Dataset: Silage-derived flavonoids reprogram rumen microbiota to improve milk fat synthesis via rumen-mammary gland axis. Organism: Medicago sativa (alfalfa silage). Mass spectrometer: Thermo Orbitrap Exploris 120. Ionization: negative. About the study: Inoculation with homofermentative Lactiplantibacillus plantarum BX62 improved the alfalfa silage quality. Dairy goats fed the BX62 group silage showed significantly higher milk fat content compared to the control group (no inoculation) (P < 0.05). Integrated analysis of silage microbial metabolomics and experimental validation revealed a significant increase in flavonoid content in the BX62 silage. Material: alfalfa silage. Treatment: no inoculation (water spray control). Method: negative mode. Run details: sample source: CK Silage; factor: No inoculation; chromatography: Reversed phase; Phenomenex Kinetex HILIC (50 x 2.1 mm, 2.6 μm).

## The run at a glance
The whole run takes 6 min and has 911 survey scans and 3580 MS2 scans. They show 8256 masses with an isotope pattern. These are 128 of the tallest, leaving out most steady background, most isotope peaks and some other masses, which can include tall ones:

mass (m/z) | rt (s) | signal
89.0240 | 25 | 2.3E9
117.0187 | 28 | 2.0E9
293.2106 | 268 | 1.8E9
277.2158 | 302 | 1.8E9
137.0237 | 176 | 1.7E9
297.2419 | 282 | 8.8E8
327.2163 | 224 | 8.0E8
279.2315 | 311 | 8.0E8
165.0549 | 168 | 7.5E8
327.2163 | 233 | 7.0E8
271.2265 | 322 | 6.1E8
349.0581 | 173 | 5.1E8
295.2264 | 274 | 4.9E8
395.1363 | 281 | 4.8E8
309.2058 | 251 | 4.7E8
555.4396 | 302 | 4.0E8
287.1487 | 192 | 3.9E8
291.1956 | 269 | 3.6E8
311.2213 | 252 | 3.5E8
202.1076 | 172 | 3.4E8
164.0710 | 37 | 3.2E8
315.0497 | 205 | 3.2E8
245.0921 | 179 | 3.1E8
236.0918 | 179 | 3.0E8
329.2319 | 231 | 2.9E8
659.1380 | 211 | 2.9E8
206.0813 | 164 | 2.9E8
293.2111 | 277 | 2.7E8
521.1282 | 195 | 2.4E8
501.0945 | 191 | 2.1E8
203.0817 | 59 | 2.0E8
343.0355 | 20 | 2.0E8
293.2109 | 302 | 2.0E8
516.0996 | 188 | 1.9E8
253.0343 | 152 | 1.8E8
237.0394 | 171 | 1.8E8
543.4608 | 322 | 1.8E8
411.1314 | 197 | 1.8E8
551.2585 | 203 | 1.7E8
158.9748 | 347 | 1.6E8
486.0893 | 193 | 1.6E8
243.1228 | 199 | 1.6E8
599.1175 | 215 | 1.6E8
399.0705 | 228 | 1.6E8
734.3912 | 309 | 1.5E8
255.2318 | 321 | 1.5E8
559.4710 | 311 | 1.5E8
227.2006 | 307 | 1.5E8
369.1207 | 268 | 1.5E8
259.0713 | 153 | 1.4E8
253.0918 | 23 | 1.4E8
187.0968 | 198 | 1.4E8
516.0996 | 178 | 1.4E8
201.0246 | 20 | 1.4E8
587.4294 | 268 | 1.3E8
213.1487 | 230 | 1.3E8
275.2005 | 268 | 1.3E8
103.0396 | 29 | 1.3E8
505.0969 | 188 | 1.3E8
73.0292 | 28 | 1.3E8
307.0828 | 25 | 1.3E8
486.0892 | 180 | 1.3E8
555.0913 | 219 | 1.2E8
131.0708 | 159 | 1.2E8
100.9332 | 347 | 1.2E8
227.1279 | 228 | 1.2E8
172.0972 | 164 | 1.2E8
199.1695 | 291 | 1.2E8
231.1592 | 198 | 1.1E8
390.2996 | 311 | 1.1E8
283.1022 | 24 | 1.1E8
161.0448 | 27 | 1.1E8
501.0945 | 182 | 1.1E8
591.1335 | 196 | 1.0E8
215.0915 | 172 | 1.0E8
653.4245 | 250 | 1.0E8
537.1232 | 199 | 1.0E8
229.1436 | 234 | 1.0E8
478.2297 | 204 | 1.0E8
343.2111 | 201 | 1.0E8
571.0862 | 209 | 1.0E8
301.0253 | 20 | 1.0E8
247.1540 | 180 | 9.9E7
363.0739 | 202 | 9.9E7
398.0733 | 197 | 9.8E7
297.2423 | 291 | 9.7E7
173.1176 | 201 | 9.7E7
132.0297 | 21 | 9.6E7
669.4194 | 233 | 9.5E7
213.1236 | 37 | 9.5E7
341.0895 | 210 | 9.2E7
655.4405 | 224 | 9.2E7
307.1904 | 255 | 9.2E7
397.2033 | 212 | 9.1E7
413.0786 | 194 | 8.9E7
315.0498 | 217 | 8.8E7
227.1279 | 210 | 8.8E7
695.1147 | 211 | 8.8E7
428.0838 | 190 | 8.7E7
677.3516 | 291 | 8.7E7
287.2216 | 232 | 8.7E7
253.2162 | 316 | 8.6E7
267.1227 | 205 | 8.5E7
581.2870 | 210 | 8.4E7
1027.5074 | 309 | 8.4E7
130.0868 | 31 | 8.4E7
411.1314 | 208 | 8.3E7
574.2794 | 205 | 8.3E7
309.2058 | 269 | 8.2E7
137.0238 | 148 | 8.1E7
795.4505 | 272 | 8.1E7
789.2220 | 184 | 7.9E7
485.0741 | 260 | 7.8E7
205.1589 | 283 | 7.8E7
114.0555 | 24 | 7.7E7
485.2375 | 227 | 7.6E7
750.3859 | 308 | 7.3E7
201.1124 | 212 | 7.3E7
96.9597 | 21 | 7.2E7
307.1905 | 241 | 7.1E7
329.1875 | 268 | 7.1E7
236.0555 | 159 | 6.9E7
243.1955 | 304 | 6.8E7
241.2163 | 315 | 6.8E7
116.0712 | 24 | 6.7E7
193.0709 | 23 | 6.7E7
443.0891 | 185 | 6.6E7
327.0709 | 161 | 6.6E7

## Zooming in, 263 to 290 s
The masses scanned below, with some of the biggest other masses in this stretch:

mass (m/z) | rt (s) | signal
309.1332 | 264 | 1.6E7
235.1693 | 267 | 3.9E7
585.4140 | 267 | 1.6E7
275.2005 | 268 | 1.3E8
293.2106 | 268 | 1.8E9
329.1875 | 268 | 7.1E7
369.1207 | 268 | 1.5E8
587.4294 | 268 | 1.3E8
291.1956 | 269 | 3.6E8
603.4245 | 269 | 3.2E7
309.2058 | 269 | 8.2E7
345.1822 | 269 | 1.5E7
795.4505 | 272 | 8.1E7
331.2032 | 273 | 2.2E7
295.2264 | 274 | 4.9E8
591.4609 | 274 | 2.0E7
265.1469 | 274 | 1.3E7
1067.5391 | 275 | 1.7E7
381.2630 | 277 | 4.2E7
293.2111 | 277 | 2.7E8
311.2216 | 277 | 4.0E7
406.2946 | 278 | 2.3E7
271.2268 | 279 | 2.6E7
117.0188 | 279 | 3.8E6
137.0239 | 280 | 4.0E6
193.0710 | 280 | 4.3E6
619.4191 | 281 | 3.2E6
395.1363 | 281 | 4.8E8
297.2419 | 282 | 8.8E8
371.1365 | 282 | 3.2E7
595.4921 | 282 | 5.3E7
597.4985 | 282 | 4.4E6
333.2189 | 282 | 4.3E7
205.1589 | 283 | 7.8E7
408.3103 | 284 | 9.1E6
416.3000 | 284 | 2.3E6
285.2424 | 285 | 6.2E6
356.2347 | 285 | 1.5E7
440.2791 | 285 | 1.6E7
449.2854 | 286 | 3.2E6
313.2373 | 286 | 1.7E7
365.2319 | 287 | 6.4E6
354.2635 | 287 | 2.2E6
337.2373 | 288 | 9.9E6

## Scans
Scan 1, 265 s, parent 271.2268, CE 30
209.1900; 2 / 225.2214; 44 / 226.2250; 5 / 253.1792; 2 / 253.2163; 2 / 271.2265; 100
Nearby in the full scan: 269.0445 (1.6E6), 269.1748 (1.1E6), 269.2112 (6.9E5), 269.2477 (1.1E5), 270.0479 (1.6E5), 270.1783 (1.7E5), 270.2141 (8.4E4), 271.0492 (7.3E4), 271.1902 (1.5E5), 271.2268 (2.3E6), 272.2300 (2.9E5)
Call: The ion is C16H31O3-. Class: Fatty Acyls.
Fragment ions: 225.2214: C15H29O- (loss of CH2O2); 271.2265: C16H31O3- (precursor)

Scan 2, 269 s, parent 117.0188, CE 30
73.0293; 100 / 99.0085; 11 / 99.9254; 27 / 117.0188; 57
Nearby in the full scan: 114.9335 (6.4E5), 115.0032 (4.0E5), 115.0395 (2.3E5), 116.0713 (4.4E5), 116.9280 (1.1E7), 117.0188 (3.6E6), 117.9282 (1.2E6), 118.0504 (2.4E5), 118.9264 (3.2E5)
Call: Ion C4H5O4-, likely [M-H]- of C4H6O4; structure open.
Possible structures for C4H6O4 [M-H]- (probability): 0.38 Succinic acid, O=C(O)CCC(=O)O; 0.62 not listed
Fragment ions: 73.0293: C3H5O2- (loss of CO2); 99.0085: C4H3O3- (loss of H2O); 117.0188: C4H5O4- (precursor)

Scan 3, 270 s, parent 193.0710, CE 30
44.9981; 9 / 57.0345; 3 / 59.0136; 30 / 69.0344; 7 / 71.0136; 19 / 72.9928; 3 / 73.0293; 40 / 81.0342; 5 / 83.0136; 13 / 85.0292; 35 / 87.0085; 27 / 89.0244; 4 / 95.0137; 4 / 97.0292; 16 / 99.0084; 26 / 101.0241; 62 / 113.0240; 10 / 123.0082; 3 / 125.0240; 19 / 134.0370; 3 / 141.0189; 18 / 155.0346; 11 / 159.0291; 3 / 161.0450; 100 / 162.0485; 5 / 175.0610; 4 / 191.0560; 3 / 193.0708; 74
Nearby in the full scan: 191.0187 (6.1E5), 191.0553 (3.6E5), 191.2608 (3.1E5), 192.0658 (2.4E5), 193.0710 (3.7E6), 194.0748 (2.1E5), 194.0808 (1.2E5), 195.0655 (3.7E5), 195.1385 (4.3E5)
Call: [M-H]- of C7H14O6. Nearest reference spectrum Quebrachitol, COC1C(O)C(O)C(O)C(O)C1O; the fit is partial, so an isomer is as likely. Compound class: Organooxygen compounds.
Fragment ions: 57.0345: C3H5O-; 59.0136: C2H3O2-; 69.0344: C4H5O-; 71.0136: C3H3O2-; 72.9928: C2HO3-; 73.0293: C3H5O2-; 81.0342: C5H5O-; 83.0136: C4H3O2-; 85.0292: C4H5O2-; 87.0085: C3H3O3-; 95.0137: C5H3O2-; 97.0292: C5H5O2-; 99.0084: C4H3O3-; 101.0241: C4H5O3- (loss of C3H8O3); 113.0240: C5H5O3-; 125.0240: C6H5O3-; 141.0189: C6H5O4-; 159.0291: C6H7O5-; 161.0450: C6H9O5- (loss of CH4O); 175.0610: C7H11O5- (loss of H2O); 193.0708: C7H13O6- (precursor)

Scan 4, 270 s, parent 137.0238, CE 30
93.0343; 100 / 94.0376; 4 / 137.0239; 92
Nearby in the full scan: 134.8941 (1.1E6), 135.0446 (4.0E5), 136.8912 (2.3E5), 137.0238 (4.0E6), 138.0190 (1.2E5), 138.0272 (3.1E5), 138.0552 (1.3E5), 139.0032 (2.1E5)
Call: Ion C7H5O3-, likely [M-H]- of C7H6O3; structure open.
Possible structures for C7H6O3 [M-H]- (probability): 0.24 4-Hydroxybenzoic acid, O=C(O)c1ccc(O)cc1; 0.15 Salicylic acid, O=C(O)c1ccccc1O; 0.03 3-oxocyclohexa-1,4-diene-1-carboxylic acid, O=C1C=CCC(C(=O)O)=C1; 0.58 not listed
Fragment ions: 93.0343: C6H5O- (loss of CO2); 137.0239: C7H5O3- (precursor)

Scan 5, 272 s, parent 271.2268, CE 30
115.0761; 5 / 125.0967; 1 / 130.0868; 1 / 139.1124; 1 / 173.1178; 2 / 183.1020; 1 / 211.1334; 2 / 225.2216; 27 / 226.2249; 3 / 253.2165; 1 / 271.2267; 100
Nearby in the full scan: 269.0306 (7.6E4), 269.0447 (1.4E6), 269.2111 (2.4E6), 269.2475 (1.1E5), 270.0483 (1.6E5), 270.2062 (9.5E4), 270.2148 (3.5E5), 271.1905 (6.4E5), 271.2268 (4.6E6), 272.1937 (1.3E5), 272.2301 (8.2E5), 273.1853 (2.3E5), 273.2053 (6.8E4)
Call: The ion is C16H31O3-. Class: Fatty Acyls.
Fragment ions: 115.0761: C6H11O2-; 125.0967: C8H13O-; 139.1124: C9H15O-; 173.1178: C9H17O3- (loss of C7H14); 225.2216: C15H29O- (loss of CH2O2); 253.2165: C16H29O2- (loss of H2O); 271.2267: C16H31O3- (precursor)

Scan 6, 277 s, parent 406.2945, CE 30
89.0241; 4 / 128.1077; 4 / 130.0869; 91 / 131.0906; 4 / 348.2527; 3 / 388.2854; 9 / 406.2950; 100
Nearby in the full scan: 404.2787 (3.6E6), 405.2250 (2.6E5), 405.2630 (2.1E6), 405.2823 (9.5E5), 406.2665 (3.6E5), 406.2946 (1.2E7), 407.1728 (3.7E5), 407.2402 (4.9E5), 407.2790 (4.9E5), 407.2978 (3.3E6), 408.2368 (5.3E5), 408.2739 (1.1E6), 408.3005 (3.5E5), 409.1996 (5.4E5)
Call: Ion C24H40NO4-, likely [M-H]- of C24H41NO4; structure open. Class: Carboxylic acids and derivatives.
Fragment ions: 89.0241: C3H5O3-; 128.1077: C7H14NO-; 130.0869: C6H12NO2-; 388.2854: C24H38NO3- (loss of H2O); 406.2950: C24H40NO4- (precursor)

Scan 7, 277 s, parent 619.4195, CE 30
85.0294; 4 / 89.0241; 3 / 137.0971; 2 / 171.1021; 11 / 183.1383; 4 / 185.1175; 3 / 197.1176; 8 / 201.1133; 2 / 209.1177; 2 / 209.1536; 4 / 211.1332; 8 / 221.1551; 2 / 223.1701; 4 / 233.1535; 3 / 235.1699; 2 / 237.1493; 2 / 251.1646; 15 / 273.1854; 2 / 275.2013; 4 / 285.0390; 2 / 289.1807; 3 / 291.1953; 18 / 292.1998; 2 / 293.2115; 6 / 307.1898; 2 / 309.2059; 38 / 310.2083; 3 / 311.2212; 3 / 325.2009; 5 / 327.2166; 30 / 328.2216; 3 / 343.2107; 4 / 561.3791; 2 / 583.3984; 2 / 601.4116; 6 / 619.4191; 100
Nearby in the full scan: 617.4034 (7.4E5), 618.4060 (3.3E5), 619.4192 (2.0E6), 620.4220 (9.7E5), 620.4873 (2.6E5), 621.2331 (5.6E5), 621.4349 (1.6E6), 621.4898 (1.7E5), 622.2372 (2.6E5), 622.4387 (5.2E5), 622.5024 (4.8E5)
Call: The ion is C36H59O8-.
Fragment ions: 85.0294: C4H5O2-; 89.0241: C3H5O3-; 137.0971: C9H13O-; 171.1021: C9H15O3-; 183.1383: C11H19O2-; 185.1175: C10H17O3-; 197.1176: C11H17O3-; 201.1133: C10H17O4-; 209.1177: C12H17O3-; 209.1536: C13H21O2-; 211.1332: C12H19O3-; 223.1701: C14H23O2-; 233.1535: C15H21O2-; 235.1699: C15H23O2-; 237.1493: C14H21O3-; 251.1646: C15H23O3-; 273.1854: C18H25O2-; 275.2013: C18H27O2-; 289.1807: C18H25O3-; 291.1953: C18H27O3-; 293.2115: C18H29O3-; 307.1898: C18H27O4-; 309.2059: C18H29O4-; 311.2212: C18H31O4-; 325.2009: C18H29O5-; 327.2166: C18H31O5-; 343.2107: C18H31O6-; 561.3791: C33H53O7- (loss of C3H6O); 583.3984: C36H55O6- (loss of 2 H2O); 619.4191: C36H59O8- (precursor)

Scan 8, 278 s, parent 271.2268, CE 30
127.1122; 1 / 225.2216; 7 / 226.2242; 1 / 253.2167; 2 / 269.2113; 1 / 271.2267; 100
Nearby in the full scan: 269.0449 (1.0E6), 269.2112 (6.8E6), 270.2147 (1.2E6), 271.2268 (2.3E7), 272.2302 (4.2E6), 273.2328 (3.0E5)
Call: The ion is C16H31O3-. Class: Fatty Acyls.
Fragment ions: 127.1122: C8H15O-; 225.2216: C15H29O- (loss of CH2O2); 253.2167: C16H29O2- (loss of H2O); 271.2267: C16H31O3- (precursor)

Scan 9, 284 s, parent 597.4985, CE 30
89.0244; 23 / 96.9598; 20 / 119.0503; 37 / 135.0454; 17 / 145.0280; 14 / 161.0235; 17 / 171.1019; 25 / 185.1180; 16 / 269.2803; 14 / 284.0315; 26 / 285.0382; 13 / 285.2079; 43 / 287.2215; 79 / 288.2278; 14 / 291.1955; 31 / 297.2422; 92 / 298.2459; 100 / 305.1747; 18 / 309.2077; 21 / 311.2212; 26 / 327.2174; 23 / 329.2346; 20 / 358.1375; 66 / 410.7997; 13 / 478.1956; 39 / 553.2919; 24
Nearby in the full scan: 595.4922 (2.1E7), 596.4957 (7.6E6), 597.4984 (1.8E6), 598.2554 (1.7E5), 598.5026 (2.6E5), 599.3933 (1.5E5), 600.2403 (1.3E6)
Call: Tentative composition C36H67O6-. The selected precursor is its M+2 isotope peak.

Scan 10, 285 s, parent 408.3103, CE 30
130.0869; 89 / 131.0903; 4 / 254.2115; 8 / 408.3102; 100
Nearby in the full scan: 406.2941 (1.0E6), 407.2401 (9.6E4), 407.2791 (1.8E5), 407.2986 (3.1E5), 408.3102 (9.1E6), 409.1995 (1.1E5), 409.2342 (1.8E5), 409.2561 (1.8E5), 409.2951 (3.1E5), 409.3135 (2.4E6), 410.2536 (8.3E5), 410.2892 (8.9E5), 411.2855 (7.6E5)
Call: Ion C24H42NO4-, likely [M-H]- of C24H43NO4; structure open. Class: Carboxylic acids and derivatives.
Fragment ions: 130.0869: C6H12NO2-; 254.2115: C15H28NO2-; 408.3102: C24H42NO4- (precursor)

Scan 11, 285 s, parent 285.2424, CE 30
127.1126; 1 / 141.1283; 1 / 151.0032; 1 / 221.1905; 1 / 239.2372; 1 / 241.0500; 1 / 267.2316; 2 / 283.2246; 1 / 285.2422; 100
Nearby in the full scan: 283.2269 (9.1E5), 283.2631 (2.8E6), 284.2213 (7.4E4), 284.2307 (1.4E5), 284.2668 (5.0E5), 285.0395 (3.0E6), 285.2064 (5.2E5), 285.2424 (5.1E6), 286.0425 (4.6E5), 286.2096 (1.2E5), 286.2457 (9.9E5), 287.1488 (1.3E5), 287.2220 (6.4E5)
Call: The ion is C17H33O3-. Class: Fatty Acyls.
Fragment ions: 127.1126: C8H15O-; 141.1283: C9H17O-; 221.1905: C15H25O-; 239.2372: C16H31O- (loss of CH2O2); 267.2316: C17H31O2- (loss of H2O); 285.2422: C17H33O3- (precursor)

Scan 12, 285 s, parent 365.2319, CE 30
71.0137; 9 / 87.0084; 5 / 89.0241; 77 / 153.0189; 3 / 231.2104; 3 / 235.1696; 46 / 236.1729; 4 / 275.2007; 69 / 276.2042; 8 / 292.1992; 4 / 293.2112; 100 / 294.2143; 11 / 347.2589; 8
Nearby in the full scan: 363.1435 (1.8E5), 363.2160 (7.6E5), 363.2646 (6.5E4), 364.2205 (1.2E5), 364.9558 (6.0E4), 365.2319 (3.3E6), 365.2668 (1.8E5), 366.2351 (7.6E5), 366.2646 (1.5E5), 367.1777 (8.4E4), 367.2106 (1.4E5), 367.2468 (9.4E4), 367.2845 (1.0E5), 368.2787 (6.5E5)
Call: The ion is C21H33O5-. Class: Fatty Acyls.
Fragment ions: 71.0137: C3H3O2-; 87.0084: C3H3O3-; 89.0241: C3H5O3-; 235.1696: C15H23O2-; 275.2007: C18H27O2- (loss of C3H6O3); 293.2112: C18H29O3- (loss of C3H4O2)

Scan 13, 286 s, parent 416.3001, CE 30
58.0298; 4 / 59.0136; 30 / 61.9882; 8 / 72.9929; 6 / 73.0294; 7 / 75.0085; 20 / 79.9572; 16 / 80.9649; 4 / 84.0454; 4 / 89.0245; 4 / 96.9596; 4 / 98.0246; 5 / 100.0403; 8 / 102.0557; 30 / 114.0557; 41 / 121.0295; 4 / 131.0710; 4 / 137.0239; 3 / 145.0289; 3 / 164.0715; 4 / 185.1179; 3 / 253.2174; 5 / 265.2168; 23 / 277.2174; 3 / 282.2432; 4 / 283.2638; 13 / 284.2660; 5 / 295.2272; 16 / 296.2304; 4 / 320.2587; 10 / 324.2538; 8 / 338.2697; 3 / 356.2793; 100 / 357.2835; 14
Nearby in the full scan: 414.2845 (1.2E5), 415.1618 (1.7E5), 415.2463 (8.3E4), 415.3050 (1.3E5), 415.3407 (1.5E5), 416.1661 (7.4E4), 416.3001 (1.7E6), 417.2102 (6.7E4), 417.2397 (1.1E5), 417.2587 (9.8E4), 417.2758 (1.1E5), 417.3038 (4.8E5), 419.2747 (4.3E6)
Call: The ion is C22H42NO6-.
Fragment ions: 58.0298: C2H4NO-; 59.0136: C2H3O2-; 72.9929: C2HO3-; 73.0294: C3H5O2-; 75.0085: C2H3O3-; 89.0245: C3H5O3-; 98.0246: C4H4NO2-; 100.0403: C4H6NO2-; 102.0557: C4H8NO2-; 114.0557: C5H8NO2-; 121.0295: C7H5O2-; 164.0715: C9H10NO2-; 253.2174: C16H29O2-; 265.2168: C17H29O2-; 283.2638: C18H35O2-; 295.2272: C18H31O3-; 320.2587: C20H34NO2-; 324.2538: C19H34NO3- (loss of C3H8O3); 356.2793: C20H38NO4- (loss of C2H4O2)

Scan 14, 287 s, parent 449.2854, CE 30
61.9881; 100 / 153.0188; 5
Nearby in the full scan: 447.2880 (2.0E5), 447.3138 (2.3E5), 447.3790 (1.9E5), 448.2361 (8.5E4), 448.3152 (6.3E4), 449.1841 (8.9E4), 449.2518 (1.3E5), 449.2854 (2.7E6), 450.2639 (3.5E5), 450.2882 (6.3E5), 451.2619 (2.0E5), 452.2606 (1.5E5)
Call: The ion is best explained as C21H41N2O8-.
Fragment ions: 153.0188: C7H5O4-

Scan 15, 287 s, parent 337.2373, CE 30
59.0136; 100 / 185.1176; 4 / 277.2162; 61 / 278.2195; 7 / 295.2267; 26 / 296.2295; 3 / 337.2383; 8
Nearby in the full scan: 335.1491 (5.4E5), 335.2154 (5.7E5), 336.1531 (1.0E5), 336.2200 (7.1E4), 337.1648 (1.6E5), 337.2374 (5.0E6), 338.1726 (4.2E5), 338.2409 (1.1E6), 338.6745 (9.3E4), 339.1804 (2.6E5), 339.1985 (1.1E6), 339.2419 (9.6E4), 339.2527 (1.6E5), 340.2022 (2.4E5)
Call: The ion is C20H33O4-.
Fragment ions: 59.0136: C2H3O2-; 185.1176: C10H17O3-; 277.2162: C18H29O2- (loss of C2H4O2); 295.2267: C18H31O3- (loss of C2H2O); 337.2383: C20H33O4- (precursor)

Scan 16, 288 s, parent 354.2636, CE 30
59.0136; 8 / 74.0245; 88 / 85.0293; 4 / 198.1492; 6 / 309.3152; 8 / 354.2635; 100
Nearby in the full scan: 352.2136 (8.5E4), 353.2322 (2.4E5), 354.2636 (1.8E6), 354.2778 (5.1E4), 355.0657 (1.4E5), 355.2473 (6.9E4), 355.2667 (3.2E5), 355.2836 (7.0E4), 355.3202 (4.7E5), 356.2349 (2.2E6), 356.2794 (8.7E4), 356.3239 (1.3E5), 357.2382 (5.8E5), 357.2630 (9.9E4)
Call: The ion is C20H36NO4-. Class: Carboxylic acids and derivatives.
Fragment ions: 59.0136: C2H3O2-; 74.0245: C2H4NO2-; 85.0293: C4H5O2-; 198.1492: C11H20NO2-; 354.2635: C20H36NO4- (precursor)

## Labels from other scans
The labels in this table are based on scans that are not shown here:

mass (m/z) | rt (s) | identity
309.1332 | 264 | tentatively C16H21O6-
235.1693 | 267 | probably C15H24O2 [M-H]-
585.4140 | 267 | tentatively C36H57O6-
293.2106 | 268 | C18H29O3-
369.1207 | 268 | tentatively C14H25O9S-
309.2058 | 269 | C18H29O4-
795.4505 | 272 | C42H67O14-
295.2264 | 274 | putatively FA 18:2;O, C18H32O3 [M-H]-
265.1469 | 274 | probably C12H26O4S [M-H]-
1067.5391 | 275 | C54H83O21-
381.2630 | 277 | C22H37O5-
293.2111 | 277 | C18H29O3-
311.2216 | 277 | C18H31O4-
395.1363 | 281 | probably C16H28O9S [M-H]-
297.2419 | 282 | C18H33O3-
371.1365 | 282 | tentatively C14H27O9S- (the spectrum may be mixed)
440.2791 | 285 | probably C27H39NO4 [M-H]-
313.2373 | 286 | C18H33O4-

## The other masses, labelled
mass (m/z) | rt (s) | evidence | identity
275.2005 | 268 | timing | probably [M-H-H2O]- of the molecule that gives 293.2106 (C18H30O3)
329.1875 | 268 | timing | probably [M+Cl]- of the molecule that gives 293.2106 (C18H30O3)
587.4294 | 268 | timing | probably [2M-H]- of the molecule that gives 293.2106 (C18H30O3)
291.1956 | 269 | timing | probably [M-H-H2O]- of the molecule that gives 309.2058 (C18H30O4)
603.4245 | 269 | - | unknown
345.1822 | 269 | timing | probably [M+Cl]- of the molecule that gives 309.2058 (C18H30O4)
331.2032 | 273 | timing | probably [M+Cl]- of the molecule that gives 295.2264 (putatively FA 18:2;O)
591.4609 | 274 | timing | probably [2M-H]- of the molecule that gives 295.2264 (putatively FA 18:2;O)
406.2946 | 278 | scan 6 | probably C24H41NO4 [M-H]-
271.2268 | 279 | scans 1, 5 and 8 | C16H31O3-
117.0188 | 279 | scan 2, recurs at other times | probably C4H6O4 [M-H]- (perhaps background, or a peak's tail)
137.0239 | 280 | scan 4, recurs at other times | probably C7H6O3 [M-H]- (perhaps background, or a peak's tail)
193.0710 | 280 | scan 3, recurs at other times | tentatively Quebrachitol or an isomer, C7H14O6 [M-H]- (perhaps background, or a peak's tail)
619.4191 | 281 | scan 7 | C36H59O8-
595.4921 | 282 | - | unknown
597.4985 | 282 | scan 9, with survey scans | probably an isotope peak of 595.4921
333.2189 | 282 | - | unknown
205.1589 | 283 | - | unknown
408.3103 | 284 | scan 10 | probably C24H43NO4 [M-H]-
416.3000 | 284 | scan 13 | C22H42NO6-
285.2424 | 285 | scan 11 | C17H33O3-
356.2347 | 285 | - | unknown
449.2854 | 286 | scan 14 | C21H41N2O8-
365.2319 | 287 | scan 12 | C21H33O5-
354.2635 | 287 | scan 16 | C20H36NO4-
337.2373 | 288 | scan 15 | C20H33O4-

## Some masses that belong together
- At 268 s, 4 masses probably come from one molecule, C18H30O3: 293.2106 [M-H]-, 329.1875 [M+Cl]-, 275.2005 [M-H-H2O]- and 587.4294 [2M-H]-.
- At 269 s, 3 masses probably come from one molecule, C18H30O4: 309.2058 [M-H]-, 345.1822 [M+Cl]- and 291.1956 [M-H-H2O]-.
- At 274 s, 3 masses probably come from one molecule, putatively FA 18:2;O (C18H32O3): 295.2264 [M-H]-, 331.2032 [M+Cl]- and 591.4609 [2M-H]-.